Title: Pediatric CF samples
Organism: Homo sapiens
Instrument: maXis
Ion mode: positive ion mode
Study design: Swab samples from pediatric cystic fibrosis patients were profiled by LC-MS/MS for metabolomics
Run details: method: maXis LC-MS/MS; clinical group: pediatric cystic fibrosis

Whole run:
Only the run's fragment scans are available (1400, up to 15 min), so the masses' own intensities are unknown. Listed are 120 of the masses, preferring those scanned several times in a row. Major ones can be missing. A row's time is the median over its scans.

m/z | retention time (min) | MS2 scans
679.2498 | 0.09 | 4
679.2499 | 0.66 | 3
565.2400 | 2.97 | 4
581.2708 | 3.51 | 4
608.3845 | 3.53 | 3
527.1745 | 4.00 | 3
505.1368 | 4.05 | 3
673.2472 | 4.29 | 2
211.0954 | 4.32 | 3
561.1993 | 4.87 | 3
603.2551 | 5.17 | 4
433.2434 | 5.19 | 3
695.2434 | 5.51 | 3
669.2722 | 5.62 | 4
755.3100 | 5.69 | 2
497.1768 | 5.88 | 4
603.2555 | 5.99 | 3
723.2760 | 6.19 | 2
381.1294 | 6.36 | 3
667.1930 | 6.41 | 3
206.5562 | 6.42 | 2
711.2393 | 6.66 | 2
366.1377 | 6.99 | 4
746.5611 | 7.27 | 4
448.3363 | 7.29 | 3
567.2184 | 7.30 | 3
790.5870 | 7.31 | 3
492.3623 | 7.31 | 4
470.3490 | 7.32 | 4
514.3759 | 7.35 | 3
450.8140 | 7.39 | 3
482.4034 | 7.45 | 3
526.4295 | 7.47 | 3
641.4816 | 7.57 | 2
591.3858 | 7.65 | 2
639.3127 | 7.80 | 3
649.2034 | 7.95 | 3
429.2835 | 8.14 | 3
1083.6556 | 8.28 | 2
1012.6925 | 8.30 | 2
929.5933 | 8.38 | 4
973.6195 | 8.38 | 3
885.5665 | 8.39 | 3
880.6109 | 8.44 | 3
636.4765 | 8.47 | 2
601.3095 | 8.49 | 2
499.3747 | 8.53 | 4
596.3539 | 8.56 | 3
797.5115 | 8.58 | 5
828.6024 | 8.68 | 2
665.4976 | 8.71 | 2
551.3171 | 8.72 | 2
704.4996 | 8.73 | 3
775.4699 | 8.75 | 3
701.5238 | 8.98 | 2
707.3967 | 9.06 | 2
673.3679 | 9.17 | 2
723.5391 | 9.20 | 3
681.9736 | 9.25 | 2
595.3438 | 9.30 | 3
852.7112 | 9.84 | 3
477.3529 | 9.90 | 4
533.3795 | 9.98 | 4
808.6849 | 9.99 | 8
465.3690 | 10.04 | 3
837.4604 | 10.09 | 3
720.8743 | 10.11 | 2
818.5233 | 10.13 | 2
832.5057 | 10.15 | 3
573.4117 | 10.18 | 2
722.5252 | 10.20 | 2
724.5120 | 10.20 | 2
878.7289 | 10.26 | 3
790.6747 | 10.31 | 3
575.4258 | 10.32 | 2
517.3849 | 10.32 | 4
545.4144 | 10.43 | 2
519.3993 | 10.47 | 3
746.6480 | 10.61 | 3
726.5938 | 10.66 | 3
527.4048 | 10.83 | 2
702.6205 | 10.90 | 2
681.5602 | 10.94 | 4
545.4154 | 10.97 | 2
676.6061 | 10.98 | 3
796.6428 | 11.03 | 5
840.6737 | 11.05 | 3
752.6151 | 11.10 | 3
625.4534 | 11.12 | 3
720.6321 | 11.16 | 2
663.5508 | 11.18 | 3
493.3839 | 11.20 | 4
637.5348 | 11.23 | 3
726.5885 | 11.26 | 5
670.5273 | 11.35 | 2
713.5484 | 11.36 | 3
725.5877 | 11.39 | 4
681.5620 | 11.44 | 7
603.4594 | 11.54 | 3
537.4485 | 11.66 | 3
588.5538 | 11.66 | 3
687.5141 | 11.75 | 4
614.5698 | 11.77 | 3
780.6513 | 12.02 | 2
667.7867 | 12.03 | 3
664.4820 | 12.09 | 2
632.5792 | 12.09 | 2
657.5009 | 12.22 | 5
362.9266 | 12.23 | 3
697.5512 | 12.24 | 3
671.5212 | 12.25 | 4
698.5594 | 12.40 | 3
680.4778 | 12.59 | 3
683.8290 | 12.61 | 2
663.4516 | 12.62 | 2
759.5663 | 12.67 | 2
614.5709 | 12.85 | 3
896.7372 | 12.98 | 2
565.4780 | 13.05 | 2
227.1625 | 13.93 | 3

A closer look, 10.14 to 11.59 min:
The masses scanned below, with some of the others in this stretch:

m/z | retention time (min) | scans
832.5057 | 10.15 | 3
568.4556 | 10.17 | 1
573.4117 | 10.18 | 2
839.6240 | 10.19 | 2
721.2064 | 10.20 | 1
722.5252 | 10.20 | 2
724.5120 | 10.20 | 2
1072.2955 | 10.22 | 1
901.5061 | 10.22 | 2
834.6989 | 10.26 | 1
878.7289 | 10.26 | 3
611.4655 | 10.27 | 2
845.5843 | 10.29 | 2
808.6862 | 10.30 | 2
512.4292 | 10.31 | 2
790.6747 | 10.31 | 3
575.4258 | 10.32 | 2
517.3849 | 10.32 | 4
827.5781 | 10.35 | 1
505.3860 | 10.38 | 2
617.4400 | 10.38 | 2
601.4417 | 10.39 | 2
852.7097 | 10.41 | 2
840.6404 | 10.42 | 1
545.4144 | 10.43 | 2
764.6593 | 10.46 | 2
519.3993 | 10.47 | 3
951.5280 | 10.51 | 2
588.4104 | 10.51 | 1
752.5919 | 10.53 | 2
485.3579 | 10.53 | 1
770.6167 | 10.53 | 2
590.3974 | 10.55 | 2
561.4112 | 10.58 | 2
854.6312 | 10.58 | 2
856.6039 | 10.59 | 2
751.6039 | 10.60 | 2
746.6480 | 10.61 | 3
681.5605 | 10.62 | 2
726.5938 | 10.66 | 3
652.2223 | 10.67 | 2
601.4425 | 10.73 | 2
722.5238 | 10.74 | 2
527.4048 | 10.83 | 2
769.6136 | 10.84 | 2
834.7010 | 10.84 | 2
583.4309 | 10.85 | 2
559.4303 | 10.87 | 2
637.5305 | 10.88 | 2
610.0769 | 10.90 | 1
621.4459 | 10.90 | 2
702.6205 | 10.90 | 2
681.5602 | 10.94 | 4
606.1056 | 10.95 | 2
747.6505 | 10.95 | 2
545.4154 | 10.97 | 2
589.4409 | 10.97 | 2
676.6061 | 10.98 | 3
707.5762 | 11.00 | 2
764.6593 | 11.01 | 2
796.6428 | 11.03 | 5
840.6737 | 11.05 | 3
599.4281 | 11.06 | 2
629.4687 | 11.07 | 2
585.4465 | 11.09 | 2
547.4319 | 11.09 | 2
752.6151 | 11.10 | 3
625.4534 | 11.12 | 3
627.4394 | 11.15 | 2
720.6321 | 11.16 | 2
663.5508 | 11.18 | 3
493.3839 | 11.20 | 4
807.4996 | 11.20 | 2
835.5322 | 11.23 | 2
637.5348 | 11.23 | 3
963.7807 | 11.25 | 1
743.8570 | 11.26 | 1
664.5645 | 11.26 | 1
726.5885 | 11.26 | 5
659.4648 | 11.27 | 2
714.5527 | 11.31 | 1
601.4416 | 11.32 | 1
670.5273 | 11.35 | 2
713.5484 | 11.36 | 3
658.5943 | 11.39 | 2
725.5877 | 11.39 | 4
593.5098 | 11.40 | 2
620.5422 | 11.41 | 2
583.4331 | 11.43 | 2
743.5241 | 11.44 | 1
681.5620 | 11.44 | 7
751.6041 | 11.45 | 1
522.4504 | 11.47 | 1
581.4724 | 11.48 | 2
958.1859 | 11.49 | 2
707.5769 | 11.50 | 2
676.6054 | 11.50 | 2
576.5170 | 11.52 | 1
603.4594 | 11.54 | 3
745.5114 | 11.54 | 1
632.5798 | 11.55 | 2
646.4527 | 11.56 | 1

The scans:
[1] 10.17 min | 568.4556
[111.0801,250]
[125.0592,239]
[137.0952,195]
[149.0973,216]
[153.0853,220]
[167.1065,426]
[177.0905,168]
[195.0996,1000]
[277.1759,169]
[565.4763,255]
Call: Ion formula probably C33H62NO6+. This scan alone may not settle the call. Much of the strong signal is not assigned to this ion.

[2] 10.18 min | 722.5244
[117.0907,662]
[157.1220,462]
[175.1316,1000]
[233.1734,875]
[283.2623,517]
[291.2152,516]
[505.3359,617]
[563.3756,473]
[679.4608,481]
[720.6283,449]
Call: By mass alone: 157.1220 C9H17O2+, 117.0907 C6H13O2+. No formula scored well. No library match.

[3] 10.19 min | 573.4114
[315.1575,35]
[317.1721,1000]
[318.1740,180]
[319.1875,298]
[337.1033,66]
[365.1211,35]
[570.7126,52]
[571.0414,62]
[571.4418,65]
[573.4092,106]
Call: C33H58NaO6+; most likely C33H58O6 as [M+Na]+. No structure assigned. Estimated probability 0.74.
Fragment ions: 573.4092 precursor; 319.1875 C17H28NaO4+; 317.1721 C17H26NaO4+

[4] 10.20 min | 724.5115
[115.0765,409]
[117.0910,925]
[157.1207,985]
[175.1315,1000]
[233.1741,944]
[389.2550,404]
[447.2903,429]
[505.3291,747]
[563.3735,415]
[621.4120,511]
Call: By mass alone: 117.0910 C6H13O2+. No formula scored well. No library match.

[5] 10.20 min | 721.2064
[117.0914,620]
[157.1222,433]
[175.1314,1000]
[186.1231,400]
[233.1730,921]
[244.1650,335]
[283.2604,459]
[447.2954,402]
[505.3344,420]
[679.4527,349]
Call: By mass alone: 157.1222 C9H17O2+, 117.0914 C6H13O2+. No formula scored well. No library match.

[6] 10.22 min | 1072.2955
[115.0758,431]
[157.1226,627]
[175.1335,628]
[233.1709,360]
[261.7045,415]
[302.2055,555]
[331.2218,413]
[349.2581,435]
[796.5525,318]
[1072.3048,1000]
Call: By mass alone: 157.1226 C9H17O2+, 115.0758 C6H11O2+. No formula scored well. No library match.

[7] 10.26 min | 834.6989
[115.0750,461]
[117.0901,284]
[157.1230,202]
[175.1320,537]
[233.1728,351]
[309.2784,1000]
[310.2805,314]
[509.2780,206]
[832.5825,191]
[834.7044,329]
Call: By mass alone: 115.0750 C6H11O2+. No formula scored well. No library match.

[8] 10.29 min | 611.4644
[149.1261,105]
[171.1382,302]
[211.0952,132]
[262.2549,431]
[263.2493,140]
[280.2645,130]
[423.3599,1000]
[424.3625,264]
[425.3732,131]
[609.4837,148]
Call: Ion formula probably C39H63O5+. This scan alone may not settle the call. Estimated probability 0.80.
Fragment ions: 423.3599 C30H47O+; 211.0952 C11H15O4+; 171.1382 C10H19O2+

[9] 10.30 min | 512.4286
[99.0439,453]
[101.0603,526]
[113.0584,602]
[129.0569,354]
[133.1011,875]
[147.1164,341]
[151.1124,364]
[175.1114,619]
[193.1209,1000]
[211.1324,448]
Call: Ion formula probably C30H58NO5+. Estimated probability 0.61.
Fragment ions: 211.1324 C12H19O3+; 193.1209 C12H17O2+; 175.1114 C12H15O+; 147.1164 C11H15+; 133.1011 C10H13+; 113.0584 C6H9O2+; 101.0603 C5H9O2+; 99.0439 C5H7O2+

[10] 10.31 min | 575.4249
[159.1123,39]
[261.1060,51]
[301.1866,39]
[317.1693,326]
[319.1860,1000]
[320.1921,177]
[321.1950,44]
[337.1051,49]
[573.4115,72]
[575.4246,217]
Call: Ion formula probably C33H60NaO6+. This scan alone may not settle the call. Estimated probability 0.75.
Fragment ions: 575.4246 precursor; 319.1860 C17H28NaO4+

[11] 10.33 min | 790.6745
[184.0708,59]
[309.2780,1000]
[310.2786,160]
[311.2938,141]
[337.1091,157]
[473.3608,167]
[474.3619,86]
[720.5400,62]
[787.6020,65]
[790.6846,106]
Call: C45H92NO9+; most likely C45H88O9 as [M+NH4]+. No structure assigned. This scan alone may not settle the call. Estimated probability 0.74.
Chance of each structure for C45H88O9 [M+NH4]+: CCCCCCCCC=CCCCCCCCC(=O)OCCOCCOCCOCCOCCOCCOCCOCCCCCCCCCCCCC (in silico) (0.15); something else (0.85)
Fragment ions: 311.2938 C20H39O2+; 309.2780 C20H37O2+

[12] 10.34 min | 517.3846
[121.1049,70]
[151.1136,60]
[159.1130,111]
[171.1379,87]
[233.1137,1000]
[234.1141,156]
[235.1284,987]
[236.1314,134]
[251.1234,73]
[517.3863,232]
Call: Ion formula probably C30H54NaO5+. Another ion of the same compound would help confirm this.

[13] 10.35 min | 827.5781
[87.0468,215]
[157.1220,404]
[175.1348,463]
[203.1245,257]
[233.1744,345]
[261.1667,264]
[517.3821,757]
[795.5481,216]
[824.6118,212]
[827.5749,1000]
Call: By mass alone: 157.1220 C9H17O2+. No formula scored well. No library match.

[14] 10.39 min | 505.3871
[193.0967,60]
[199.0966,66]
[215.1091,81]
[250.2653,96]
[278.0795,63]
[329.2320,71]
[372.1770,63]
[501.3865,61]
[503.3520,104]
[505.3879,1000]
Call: Ion formula probably C31H53O5+. This scan alone may not settle the call.

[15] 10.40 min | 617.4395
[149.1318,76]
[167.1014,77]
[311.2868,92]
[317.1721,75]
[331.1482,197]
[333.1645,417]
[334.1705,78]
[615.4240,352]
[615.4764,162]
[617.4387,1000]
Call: By mass alone: 149.1318 C11H17+. No formula scored well. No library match.

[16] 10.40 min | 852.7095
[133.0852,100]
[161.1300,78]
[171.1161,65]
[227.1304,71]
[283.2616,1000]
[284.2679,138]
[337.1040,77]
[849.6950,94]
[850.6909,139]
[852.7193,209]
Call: By mass alone: 171.1161 C13H15+. No formula scored well. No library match.

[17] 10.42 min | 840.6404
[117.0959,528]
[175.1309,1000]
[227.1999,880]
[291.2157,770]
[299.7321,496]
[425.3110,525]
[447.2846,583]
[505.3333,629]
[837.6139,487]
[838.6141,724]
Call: Ion formula probably C44H90NO13+. This scan alone may not settle the call.

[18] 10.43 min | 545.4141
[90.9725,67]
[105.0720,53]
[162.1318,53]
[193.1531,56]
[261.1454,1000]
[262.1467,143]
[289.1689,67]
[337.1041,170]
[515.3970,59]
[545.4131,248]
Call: C32H58NaO5+; most likely C32H58O5 as [M+Na]+. No structure assigned. This scan alone may not settle the call. Estimated probability 0.78.
Fragment ions: 545.4131 precursor; 261.1454 C14H22NaO3+

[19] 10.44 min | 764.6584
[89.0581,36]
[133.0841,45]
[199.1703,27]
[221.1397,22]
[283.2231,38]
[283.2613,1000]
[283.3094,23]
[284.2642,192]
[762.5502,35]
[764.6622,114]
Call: Tentatively CCCCCCCCCCCCCCCC(=O)OCCOCCOCCOCCOCCOCCOCCOCCCCCCCCCCCCC or a related isomer (C43H86O9, [M+NH4]+). Estimated probability 0.51.
Fragment ions: 764.6622 precursor; 283.2613 C18H35O2+

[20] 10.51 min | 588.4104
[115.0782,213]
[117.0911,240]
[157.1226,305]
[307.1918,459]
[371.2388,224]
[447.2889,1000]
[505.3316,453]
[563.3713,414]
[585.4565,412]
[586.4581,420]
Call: By mass alone: 157.1226 C9H17O2+, 117.0911 C6H13O2+. No formula scored well. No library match.

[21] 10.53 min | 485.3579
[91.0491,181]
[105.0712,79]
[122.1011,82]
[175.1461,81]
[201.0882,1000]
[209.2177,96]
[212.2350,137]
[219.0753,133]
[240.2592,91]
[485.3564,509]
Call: C29H50NaO4+; most likely C29H50O4 as [M+Na]+. No structure assigned. Another ion of the same compound would help confirm this. Estimated probability 0.88.
Fragment ions: 485.3564 precursor; 201.0882 C11H14NaO2+

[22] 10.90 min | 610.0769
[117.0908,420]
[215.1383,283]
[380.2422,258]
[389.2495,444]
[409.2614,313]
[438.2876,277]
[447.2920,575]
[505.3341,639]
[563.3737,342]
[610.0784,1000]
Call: By mass alone: 117.0908 C6H13O2+. No formula scored well. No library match.

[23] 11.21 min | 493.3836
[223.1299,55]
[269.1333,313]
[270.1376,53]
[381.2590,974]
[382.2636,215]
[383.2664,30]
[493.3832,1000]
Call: C28H54NaO5+; most likely C28H54O5 as [M+Na]+. No structure assigned. Estimated probability 0.84.
Chance of each structure for C28H54O5 [M+Na]+: 2-ethylhexyl 6-[6-(2-ethylhexoxy)-6-oxohexoxy]hexanoate, CCCCC(CC)COC(=O)CCCCCOCCCCCC(=O)OCC(CC)CCCC (0.21); CCCCC(CC)COC(=O)CC(OCC(CC)CCCC)C(=O)OCC(CC)CCCC (in silico) (0.03); something else (0.76)
Fragment ions: 493.3832 precursor; 381.2590 C20H38NaO5+; 223.1299 C11H20NaO3+

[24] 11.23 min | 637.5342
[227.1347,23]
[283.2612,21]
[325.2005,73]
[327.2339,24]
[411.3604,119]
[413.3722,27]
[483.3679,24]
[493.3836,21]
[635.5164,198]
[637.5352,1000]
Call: Ion formula probably C39H73O6+. This scan alone may not settle the call.

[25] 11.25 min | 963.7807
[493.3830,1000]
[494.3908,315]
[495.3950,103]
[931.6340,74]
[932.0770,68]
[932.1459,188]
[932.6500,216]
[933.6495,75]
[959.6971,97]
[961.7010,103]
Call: Elutes with scan 23, and the two masses fit one molecule, C28H54O5, as [M+Na]+ there and [2M+Na]+ here. That would make the ion C56H108NaO10+.

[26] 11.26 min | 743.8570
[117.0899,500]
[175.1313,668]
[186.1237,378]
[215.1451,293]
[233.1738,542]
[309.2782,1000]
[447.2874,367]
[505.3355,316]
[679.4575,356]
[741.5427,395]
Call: No formula scored well. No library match.

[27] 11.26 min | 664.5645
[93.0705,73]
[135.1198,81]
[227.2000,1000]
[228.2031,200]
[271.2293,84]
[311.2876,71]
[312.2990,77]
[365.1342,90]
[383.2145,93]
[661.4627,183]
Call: By mass alone: 93.0705 C7H9+. No formula scored well. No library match.

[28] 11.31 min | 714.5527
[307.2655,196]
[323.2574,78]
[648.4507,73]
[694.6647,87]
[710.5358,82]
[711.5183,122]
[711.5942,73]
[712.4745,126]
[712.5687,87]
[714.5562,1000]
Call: No formula scored well. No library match.

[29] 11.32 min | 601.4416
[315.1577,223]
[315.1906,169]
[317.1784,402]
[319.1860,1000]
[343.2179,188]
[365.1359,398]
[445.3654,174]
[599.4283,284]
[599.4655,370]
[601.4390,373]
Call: No formula scored well. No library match.

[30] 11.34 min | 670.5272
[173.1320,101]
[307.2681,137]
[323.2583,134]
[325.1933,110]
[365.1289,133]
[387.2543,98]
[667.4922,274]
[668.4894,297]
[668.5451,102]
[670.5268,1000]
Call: By mass alone: 173.1320 C13H17+. No formula scored well. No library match.

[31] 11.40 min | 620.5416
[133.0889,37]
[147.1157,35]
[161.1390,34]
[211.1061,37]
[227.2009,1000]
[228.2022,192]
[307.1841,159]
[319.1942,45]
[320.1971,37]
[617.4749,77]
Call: Tentatively CCCCCCCCCCCCCOCCOCCOCCOCCOCCOC(=O)CCCCCCCCCCC or a related isomer (C35H70O7, [M+NH4]+). Estimated probability 0.53.
Fragment ions: 227.2009 C14H27O2+

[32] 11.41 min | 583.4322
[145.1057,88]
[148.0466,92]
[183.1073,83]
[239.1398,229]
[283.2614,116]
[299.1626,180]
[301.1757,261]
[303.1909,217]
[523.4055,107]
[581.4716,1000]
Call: Ion formula probably C35H60NaO5+. Another ion of the same compound would help confirm this.

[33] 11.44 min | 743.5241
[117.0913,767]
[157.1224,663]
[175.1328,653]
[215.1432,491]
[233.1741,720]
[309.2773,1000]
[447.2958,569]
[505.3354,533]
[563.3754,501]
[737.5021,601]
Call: By mass alone: 157.1224 C9H17O2+, 117.0913 C6H13O2+. No formula scored well. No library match.

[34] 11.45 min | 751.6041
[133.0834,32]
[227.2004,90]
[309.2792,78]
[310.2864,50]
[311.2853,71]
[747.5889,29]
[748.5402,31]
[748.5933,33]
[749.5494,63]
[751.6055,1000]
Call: No formula scored well. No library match.

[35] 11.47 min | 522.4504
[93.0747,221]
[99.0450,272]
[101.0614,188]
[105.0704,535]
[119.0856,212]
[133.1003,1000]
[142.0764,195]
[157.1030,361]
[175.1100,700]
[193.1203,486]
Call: Ion formula probably C32H60NO4+. This scan alone may not settle the call.

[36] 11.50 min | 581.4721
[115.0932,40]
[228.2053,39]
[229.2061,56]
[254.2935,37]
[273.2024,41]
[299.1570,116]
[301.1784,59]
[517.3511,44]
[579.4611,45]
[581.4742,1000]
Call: Ion formula probably C33H66NaO6+. Another ion of the same compound would help confirm this.

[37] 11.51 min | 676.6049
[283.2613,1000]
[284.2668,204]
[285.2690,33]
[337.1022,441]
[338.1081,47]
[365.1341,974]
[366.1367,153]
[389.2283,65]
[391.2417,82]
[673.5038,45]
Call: [M+NH4]+ of C39H78O7; probably CCCCCCCCCCCCCCCC(=O)OCCOCCOCCOCCOCCOCCCCCCCCCCCCC or a near isomer.

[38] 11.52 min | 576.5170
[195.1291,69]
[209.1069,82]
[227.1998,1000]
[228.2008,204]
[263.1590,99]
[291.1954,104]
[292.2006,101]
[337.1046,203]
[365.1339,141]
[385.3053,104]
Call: Tentatively 2-[2-[2-(2-tridecoxyethoxy)ethoxy]ethoxy]ethyl dodecanoate, CCCCCCCCCCCCCOCCOCCOCCOCCOC(=O)CCCCCCCCCCC or a related isomer (C33H66O6, [M+NH4]+). Estimated probability 0.50. Class: Fatty Acyls. This scan alone may not settle the call.
Fragment ions: 227.1998 C14H27O2+

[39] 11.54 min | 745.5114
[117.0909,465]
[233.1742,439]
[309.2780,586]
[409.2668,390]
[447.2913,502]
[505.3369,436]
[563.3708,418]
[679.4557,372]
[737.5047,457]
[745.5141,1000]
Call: Ion formula probably C42H75NaO7P+. Another ion of the same compound would help confirm this.

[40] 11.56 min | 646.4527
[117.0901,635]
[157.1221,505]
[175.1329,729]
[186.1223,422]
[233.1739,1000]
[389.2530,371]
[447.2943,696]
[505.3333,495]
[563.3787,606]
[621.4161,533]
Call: By mass alone: 157.1221 C9H17O2+. No formula scored well. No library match.

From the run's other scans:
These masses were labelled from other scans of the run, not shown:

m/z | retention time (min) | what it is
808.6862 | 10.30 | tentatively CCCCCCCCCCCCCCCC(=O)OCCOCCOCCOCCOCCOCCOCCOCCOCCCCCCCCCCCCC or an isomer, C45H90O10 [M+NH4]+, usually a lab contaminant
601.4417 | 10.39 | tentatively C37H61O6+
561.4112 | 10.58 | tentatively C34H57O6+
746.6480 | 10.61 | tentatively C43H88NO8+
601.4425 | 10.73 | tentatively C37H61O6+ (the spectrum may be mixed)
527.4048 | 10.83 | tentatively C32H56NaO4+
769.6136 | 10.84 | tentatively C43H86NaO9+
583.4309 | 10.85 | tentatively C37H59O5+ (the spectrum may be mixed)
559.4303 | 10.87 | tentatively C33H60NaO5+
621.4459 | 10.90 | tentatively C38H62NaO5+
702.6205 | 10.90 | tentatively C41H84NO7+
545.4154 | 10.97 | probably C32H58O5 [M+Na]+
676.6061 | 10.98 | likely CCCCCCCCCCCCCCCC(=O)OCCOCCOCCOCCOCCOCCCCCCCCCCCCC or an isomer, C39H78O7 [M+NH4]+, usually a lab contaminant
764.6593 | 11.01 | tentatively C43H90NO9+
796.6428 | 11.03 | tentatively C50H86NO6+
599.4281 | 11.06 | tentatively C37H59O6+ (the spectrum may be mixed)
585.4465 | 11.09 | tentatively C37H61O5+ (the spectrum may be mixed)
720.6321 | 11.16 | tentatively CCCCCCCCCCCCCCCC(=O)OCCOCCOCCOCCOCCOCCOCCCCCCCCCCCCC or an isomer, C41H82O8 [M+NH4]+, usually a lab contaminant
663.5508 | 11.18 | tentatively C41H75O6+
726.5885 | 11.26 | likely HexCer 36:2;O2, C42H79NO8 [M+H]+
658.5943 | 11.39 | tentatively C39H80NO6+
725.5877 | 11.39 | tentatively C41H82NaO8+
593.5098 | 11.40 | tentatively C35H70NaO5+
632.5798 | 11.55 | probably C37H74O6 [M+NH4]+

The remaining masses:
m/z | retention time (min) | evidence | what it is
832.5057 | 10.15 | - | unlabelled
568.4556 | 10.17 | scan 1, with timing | probably [M+NH4]+ of the molecule that gives 573.4117 (C33H58O6)
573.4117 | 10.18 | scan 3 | probably C33H58O6 [M+Na]+
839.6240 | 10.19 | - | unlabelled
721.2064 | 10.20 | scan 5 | unlabelled
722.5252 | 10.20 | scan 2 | unlabelled
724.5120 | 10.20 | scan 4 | unlabelled
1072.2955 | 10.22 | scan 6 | unlabelled
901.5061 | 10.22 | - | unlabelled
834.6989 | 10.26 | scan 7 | unlabelled
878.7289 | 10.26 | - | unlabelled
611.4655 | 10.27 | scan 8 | tentatively C39H63O5+
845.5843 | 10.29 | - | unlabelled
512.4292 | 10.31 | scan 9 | tentatively C30H58NO5+
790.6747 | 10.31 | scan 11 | probably C45H88O9 [M+NH4]+
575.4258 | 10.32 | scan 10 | tentatively C33H60NaO6+
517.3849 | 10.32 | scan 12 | tentatively C30H54NaO5+
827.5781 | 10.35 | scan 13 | unlabelled
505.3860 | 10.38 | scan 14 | tentatively C31H53O5+
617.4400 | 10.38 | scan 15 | unlabelled
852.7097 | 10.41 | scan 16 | unlabelled
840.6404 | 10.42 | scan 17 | tentatively C44H90NO13+
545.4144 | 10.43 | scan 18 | probably C32H58O5 [M+Na]+
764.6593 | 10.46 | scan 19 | tentatively CCCCCCCCCCCCCCCC(=O)OCCOCCOCCOCCOCCOCCOCCOCCCCCCCCCCCCC or an isomer, C43H86O9 [M+NH4]+, usually a lab contaminant
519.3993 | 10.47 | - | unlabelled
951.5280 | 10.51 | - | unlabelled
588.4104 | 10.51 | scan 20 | unlabelled
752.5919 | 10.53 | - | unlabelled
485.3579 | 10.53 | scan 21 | probably C29H50O4 [M+Na]+
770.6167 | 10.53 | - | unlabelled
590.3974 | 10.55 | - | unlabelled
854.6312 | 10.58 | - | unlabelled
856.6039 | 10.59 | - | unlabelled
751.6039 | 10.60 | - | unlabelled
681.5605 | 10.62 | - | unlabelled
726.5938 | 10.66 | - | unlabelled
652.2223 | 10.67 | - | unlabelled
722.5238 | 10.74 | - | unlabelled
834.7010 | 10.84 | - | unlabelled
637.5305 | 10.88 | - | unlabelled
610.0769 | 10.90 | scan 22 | unlabelled
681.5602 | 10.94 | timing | probably [M+Na]+ of the molecule that gives 676.6061 (C39H78O7), usually a lab contaminant
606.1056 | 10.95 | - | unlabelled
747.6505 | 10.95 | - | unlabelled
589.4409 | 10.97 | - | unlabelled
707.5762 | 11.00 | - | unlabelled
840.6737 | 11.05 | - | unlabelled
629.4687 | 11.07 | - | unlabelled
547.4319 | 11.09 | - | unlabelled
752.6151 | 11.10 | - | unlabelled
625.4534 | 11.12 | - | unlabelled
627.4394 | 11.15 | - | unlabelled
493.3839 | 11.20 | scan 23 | probably C28H54O5 [M+Na]+
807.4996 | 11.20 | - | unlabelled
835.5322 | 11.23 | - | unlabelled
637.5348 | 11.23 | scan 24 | tentatively C39H73O6+
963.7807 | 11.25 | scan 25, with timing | probably [2M+Na]+ of the molecule that gives 493.3839 (C28H54O5)
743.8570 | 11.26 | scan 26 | unlabelled
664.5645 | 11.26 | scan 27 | unlabelled
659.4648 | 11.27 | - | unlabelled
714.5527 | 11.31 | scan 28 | unlabelled
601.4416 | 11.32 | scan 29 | unlabelled
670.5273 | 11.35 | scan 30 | unlabelled
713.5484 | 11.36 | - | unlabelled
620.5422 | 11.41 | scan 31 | tentatively CCCCCCCCCCCCCOCCOCCOCCOCCOCCOC(=O)CCCCCCCCCCC or an isomer, C35H70O7 [M+NH4]+, usually a lab contaminant
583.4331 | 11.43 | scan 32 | tentatively C35H60NaO5+
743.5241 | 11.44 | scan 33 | unlabelled
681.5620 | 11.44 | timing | probably [M+Na]+ of the molecule that gives 676.6054 (C39H78O7), usually a lab contaminant
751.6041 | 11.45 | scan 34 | unlabelled
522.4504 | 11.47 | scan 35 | tentatively C32H60NO4+
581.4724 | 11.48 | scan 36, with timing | probably [M+Na]+ of the molecule that gives 576.5170 (C33H66O6), usually a lab contaminant
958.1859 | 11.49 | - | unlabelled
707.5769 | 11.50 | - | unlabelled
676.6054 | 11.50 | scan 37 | likely CCCCCCCCCCCCCCCC(=O)OCCOCCOCCOCCOCCOCCCCCCCCCCCCC or an isomer, C39H78O7 [M+NH4]+, usually a lab contaminant
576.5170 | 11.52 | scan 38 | tentatively 2-[2-[2-(2-tridecoxyethoxy)ethoxy]ethoxy]ethyl dodecanoate or an isomer, C33H66O6 [M+NH4]+, usually a lab contaminant
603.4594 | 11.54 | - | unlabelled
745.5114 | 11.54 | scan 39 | tentatively C42H75NaO7P+
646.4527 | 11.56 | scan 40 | unlabelled

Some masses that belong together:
- At 10.18 min, 2 masses probably come from one molecule, C33H58O6: 573.4117 [M+Na]+ and 568.4556 [M+NH4]+.
- At 10.98 min, 2 masses probably come from one molecule, likely CCCCCCCCCCCCCCCC(=O)OCCOCCOCCOCCOCCOCCCCCCCCCCCCC or an isomer (C39H78O7), usually a lab contaminant: 676.6061 [M+NH4]+ and 681.5602 [M+Na]+.
- At 11.20 min, 2 masses probably come from one molecule, C28H54O5: 493.3839 [M+Na]+ and 963.7807 [2M+Na]+.
- At 11.50 min, 2 masses probably come from one molecule, likely CCCCCCCCCCCCCCCC(=O)OCCOCCOCCOCCOCCOCCCCCCCCCCCCC or an isomer (C39H78O7), usually a lab contaminant: 676.6054 [M+NH4]+ and 681.5620 [M+Na]+.
- At 11.52 min, 2 masses probably come from one molecule, tentatively 2-[2-[2-(2-tridecoxyethoxy)ethoxy]ethoxy]ethyl dodecanoate or an isomer (C33H66O6), usually a lab contaminant: 576.5170 [M+NH4]+ and 581.4724 [M+Na]+.